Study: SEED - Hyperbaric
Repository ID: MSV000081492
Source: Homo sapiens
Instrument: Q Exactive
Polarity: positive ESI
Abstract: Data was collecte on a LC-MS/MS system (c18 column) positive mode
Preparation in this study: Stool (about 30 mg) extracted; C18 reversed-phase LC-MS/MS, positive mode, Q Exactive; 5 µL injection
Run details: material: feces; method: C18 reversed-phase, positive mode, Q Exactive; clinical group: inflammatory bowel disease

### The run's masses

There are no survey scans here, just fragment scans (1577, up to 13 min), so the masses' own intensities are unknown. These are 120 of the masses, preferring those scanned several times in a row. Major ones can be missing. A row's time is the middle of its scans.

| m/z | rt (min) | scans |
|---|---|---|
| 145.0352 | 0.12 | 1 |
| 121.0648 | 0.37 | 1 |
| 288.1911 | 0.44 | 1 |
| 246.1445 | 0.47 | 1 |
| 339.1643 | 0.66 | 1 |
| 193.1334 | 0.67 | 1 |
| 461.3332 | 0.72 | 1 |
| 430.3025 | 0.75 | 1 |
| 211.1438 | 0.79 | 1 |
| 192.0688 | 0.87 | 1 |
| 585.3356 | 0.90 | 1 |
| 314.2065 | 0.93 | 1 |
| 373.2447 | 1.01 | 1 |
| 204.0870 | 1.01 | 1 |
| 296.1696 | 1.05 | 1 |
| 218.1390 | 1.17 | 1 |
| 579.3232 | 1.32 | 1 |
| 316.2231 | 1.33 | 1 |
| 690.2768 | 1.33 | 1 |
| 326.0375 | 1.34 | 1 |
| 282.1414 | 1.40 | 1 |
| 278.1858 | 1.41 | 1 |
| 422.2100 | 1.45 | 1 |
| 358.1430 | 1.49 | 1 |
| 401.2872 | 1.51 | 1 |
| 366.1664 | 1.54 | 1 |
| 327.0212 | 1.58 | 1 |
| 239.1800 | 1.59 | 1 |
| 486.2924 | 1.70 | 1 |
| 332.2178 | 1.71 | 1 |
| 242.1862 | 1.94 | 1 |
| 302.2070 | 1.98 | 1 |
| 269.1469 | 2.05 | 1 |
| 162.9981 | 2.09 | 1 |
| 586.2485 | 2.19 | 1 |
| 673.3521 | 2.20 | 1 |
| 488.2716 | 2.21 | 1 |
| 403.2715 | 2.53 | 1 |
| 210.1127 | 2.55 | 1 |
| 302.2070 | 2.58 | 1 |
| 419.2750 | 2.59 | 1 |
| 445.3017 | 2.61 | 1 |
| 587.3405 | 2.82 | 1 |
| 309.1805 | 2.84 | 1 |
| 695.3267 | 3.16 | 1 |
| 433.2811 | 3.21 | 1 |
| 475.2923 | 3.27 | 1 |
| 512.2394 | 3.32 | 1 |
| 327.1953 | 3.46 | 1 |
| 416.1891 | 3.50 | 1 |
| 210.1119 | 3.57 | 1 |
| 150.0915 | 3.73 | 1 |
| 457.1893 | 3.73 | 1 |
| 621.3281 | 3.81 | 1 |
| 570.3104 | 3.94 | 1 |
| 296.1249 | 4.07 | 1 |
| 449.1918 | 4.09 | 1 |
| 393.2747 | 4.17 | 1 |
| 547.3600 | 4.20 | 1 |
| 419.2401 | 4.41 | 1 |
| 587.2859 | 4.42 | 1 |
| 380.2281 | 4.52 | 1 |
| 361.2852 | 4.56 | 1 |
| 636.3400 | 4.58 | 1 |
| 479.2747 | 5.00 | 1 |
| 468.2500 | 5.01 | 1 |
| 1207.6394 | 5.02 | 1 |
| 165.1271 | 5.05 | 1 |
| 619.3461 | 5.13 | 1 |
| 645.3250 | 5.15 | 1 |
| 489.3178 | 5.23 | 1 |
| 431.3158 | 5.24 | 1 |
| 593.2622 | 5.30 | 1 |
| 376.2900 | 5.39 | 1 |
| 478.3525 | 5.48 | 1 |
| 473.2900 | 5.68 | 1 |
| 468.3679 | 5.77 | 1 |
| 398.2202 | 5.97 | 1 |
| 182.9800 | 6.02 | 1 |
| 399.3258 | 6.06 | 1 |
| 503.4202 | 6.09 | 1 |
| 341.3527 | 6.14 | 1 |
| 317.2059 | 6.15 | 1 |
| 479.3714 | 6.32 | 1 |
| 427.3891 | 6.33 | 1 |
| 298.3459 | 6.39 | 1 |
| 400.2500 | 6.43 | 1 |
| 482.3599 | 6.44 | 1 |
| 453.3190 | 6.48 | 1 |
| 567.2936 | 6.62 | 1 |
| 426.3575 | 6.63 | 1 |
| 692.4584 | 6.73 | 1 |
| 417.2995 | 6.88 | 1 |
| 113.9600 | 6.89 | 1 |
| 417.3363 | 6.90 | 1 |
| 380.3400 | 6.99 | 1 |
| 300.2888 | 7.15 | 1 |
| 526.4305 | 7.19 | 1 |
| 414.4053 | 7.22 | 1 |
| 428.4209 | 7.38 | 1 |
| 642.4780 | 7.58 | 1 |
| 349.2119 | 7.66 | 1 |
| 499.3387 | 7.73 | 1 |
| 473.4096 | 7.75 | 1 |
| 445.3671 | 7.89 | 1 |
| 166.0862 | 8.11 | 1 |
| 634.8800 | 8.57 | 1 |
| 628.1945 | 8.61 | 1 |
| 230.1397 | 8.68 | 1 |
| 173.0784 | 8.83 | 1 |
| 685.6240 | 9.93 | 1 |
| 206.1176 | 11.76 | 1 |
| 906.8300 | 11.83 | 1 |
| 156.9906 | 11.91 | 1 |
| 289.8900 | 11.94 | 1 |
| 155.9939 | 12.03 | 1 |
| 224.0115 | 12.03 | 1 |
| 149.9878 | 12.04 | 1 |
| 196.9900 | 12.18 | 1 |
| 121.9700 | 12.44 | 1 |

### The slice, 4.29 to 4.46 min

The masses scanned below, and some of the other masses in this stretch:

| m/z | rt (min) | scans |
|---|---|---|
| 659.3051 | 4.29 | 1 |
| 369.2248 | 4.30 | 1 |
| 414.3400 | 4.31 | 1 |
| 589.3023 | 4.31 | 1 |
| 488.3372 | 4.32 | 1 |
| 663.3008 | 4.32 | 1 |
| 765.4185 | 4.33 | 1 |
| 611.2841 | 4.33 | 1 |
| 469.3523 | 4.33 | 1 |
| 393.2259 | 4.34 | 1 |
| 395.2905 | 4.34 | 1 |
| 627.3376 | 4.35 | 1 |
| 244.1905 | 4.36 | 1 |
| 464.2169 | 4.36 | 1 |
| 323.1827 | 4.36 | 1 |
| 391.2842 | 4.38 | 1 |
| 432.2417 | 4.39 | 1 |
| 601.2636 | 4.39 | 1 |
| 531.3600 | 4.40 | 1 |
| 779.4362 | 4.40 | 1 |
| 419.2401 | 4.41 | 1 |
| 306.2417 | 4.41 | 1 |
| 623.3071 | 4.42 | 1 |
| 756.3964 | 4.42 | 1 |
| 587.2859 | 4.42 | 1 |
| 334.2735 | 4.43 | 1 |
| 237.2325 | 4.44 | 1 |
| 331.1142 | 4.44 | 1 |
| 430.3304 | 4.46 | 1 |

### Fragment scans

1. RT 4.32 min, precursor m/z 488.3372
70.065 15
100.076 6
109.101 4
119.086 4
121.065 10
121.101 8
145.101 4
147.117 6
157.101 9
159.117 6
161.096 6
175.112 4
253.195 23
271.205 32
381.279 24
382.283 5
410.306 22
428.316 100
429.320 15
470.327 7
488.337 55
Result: The ion is C29H46NO5+. (p = 1.00) Likely class: Steroids and steroid derivatives.

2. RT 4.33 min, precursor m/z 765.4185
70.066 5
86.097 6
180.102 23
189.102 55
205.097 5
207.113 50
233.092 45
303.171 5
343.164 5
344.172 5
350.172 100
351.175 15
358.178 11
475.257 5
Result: Small ions: 86.097 C5H12N+, 70.066 C4H8N+. No formula scored well. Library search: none.

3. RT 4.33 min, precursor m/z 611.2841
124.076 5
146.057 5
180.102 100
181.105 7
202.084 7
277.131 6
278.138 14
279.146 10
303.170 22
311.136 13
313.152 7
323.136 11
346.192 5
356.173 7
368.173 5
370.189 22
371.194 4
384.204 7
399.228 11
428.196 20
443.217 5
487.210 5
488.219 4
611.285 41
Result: C33H40N4NaO6+; most likely C33H40N4O6 as [M+Na]+. No structure assigned. (p = 0.91). Likely class: Tetrapyrroles and derivatives.
Possible structures for C33H40N4O6 [M+Na]+ (probability): 10% CC=C1C(=Cc2[nH]c(C=C3N=C(CC4NC(=O)C(CC)=C4C)C(C)=C3CCC(=O)O)c(CCC(=O)O)c2C)NC(=O)C1C (in silico); 90% not listed

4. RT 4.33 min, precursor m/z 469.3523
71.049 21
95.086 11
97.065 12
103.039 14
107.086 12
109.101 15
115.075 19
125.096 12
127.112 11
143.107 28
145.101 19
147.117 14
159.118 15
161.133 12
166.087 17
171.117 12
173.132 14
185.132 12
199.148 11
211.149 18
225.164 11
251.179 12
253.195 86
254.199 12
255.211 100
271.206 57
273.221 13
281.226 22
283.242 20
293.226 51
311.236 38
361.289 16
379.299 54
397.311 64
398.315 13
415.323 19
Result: C27H49O6+; most likely C27H48O6 as [M+H]+. No structure assigned. (p = 0.91)

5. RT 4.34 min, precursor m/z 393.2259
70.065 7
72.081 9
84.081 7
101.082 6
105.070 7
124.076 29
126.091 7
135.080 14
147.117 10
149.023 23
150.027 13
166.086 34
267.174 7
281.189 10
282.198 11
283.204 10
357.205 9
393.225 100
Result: Losses from the precursor: 2 H2O to 357.205. Small ions: 147.117 C11H15+, 135.080 C9H11O+, 124.076 C7H10NO+, 84.081 C5H10N+, 72.081 C4H10N+. No formula scored well. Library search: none.

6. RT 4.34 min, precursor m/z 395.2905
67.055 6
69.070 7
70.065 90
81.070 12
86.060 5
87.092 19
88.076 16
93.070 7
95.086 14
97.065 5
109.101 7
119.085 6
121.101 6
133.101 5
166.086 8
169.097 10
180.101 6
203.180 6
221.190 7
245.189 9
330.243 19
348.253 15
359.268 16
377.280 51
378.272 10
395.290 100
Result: The ion is C22H39N2O4+. (p = 0.99)

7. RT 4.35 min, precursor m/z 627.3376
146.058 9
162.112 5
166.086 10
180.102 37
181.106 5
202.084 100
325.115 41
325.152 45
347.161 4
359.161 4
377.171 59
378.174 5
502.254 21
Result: Best ion formula, uncertain: C33H47N4O8+. This spectrum alone may not be enough to confirm it. (p = 0.61)

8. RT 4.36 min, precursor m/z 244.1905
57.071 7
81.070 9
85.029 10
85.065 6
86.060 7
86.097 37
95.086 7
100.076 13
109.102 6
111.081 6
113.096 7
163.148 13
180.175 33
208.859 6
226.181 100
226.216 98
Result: C13H26NO3+; most likely C13H25NO3 as [M+H]+. No structure assigned. (p = 0.94).
Possible structures for C13H25NO3 [M+H]+ (probability): 9% 13-amino-13-oxotridecanoic acid, NC(=O)CCCCCCCCCCCC(=O)O (in silico); 5% N-Undecanoylglycine, CCCCCCCCCCC(=O)NCC(=O)O; 86% not listed

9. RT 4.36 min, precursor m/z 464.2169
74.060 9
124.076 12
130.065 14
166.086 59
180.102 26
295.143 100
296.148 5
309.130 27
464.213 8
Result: C26H30N3O5+; most likely C26H29N3O5 as [M+H]+. No structure assigned. (p = 0.72).
Possible structures for C26H29N3O5 [M+H]+ (probability): 7% Cc1c(O)[nH]c(Cc2[nH]c(Cc3c[nH]c4ccccc34)c(C)c2CCC(=O)O)c1CCC(=O)O (in silico); 6% Cc1c(O)[nH]c(Cc2[nH]c(Cc3cc4ccccc4[nH]3)c(C)c2CCC(=O)O)c1CCC(=O)O (in silico); 87% not listed

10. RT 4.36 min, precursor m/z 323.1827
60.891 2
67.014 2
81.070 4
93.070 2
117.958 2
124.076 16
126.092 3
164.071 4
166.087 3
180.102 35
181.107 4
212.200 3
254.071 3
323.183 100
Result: Small ions: 126.092 C7H12NO+, 124.076 C7H10NO+, 93.070 C7H9+, 81.070 C6H9+. No formula scored well. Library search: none.

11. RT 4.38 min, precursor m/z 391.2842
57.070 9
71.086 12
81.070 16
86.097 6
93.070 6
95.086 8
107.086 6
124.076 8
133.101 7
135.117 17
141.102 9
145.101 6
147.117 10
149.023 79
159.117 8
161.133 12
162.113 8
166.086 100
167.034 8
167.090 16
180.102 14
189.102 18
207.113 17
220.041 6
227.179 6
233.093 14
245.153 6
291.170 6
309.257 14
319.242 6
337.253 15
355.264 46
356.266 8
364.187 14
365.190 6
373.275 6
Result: Losses from the precursor: 2 H2O to 355.264, 3 H2O to 337.253. The ion is C24H39O4+. (p = 0.99) Likely class: Steroids and steroid derivatives.

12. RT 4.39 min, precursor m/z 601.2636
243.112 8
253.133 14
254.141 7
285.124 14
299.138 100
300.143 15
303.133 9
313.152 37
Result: The ion is C33H37N4O7+. (p = 0.95)

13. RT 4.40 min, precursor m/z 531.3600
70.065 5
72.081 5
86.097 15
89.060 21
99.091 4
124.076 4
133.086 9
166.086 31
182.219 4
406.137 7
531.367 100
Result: Small ions: 133.086 C6H13O3+, 89.060 C4H9O2+, 86.097 C5H12N+, 72.081 C4H10N+, 70.065 C4H8N+. No formula scored well. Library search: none.

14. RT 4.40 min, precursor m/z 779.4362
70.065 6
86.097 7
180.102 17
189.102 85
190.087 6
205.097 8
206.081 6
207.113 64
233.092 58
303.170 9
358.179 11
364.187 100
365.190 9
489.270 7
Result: Small ions: 86.097 C5H12N+, 70.065 C4H8N+. No formula scored well. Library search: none.

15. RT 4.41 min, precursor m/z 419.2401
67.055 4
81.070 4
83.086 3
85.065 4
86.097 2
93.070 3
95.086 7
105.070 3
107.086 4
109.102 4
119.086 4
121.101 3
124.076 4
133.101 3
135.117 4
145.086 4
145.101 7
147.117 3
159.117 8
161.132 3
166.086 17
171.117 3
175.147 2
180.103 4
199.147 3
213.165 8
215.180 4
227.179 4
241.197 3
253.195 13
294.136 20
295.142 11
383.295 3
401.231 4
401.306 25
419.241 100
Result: Small ions: 159.117 C12H15+, 145.101 C11H13+, 109.102 C8H13+, 95.086 C7H11+, 81.070 C6H9+. No formula scored well. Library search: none.

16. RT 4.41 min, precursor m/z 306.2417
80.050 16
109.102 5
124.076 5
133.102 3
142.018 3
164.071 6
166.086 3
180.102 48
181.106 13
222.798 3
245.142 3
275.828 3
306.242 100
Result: The ion is C19H32NO2+. (p = 0.99)

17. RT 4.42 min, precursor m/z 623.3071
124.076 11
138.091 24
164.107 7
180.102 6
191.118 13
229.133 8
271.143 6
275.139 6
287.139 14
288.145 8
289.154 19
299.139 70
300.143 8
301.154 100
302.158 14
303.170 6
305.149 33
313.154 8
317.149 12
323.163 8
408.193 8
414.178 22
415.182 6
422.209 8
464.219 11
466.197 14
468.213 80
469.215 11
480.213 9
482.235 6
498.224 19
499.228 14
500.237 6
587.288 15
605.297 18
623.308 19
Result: C33H43N4O8+; most likely C33H42N4O8 as [M+H]+. No structure assigned. (p = 0.95)

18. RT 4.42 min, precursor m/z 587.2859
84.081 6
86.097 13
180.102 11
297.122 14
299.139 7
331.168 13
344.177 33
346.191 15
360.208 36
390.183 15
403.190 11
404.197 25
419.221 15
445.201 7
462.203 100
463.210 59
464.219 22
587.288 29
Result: C33H39N4O6+; most likely C33H38N4O6 as [M+H]+. No structure assigned. (p = 0.89) Likely class: Tetrapyrroles and derivatives.

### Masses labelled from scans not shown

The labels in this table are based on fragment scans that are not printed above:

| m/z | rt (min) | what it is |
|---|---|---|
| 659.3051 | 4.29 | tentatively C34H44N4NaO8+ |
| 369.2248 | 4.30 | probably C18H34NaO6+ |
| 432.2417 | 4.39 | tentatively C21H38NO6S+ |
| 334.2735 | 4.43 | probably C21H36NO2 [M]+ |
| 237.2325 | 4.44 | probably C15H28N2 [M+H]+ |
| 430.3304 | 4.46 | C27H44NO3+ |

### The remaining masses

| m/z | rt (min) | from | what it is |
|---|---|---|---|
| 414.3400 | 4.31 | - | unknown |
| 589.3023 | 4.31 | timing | probably [M+H]+ of the molecule that gives 611.2841 (C33H40N4O6) |
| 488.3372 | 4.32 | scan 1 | C29H46NO5+ |
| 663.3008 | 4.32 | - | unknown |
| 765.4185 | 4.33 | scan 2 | unknown |
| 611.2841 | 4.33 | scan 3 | probably C33H40N4O6 [M+Na]+ |
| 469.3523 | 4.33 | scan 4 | probably C27H48O6 [M+H]+ |
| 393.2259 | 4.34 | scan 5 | unknown |
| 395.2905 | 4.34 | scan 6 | C22H39N2O4+ |
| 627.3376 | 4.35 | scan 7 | tentatively C33H47N4O8+ |
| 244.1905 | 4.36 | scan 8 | probably C13H25NO3 [M+H]+ |
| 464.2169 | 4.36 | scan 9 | probably C26H29N3O5 [M+H]+ |
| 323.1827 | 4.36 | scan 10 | unknown |
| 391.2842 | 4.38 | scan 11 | C24H39O4+ |
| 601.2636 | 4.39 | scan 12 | C33H37N4O7+ |
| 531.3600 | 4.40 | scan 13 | unknown |
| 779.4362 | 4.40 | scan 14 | unknown |
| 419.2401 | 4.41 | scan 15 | unknown |
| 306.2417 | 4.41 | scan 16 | C19H32NO2+ |
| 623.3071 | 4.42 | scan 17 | probably C33H42N4O8 [M+H]+ |
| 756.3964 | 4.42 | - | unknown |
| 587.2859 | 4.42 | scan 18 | probably C33H38N4O6 [M+H]+ |
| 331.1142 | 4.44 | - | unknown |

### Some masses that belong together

- At 4.33 min, 2 masses probably come from one molecule, C33H40N4O6: 611.2841 [M+Na]+ and 589.3023 [M+H]+.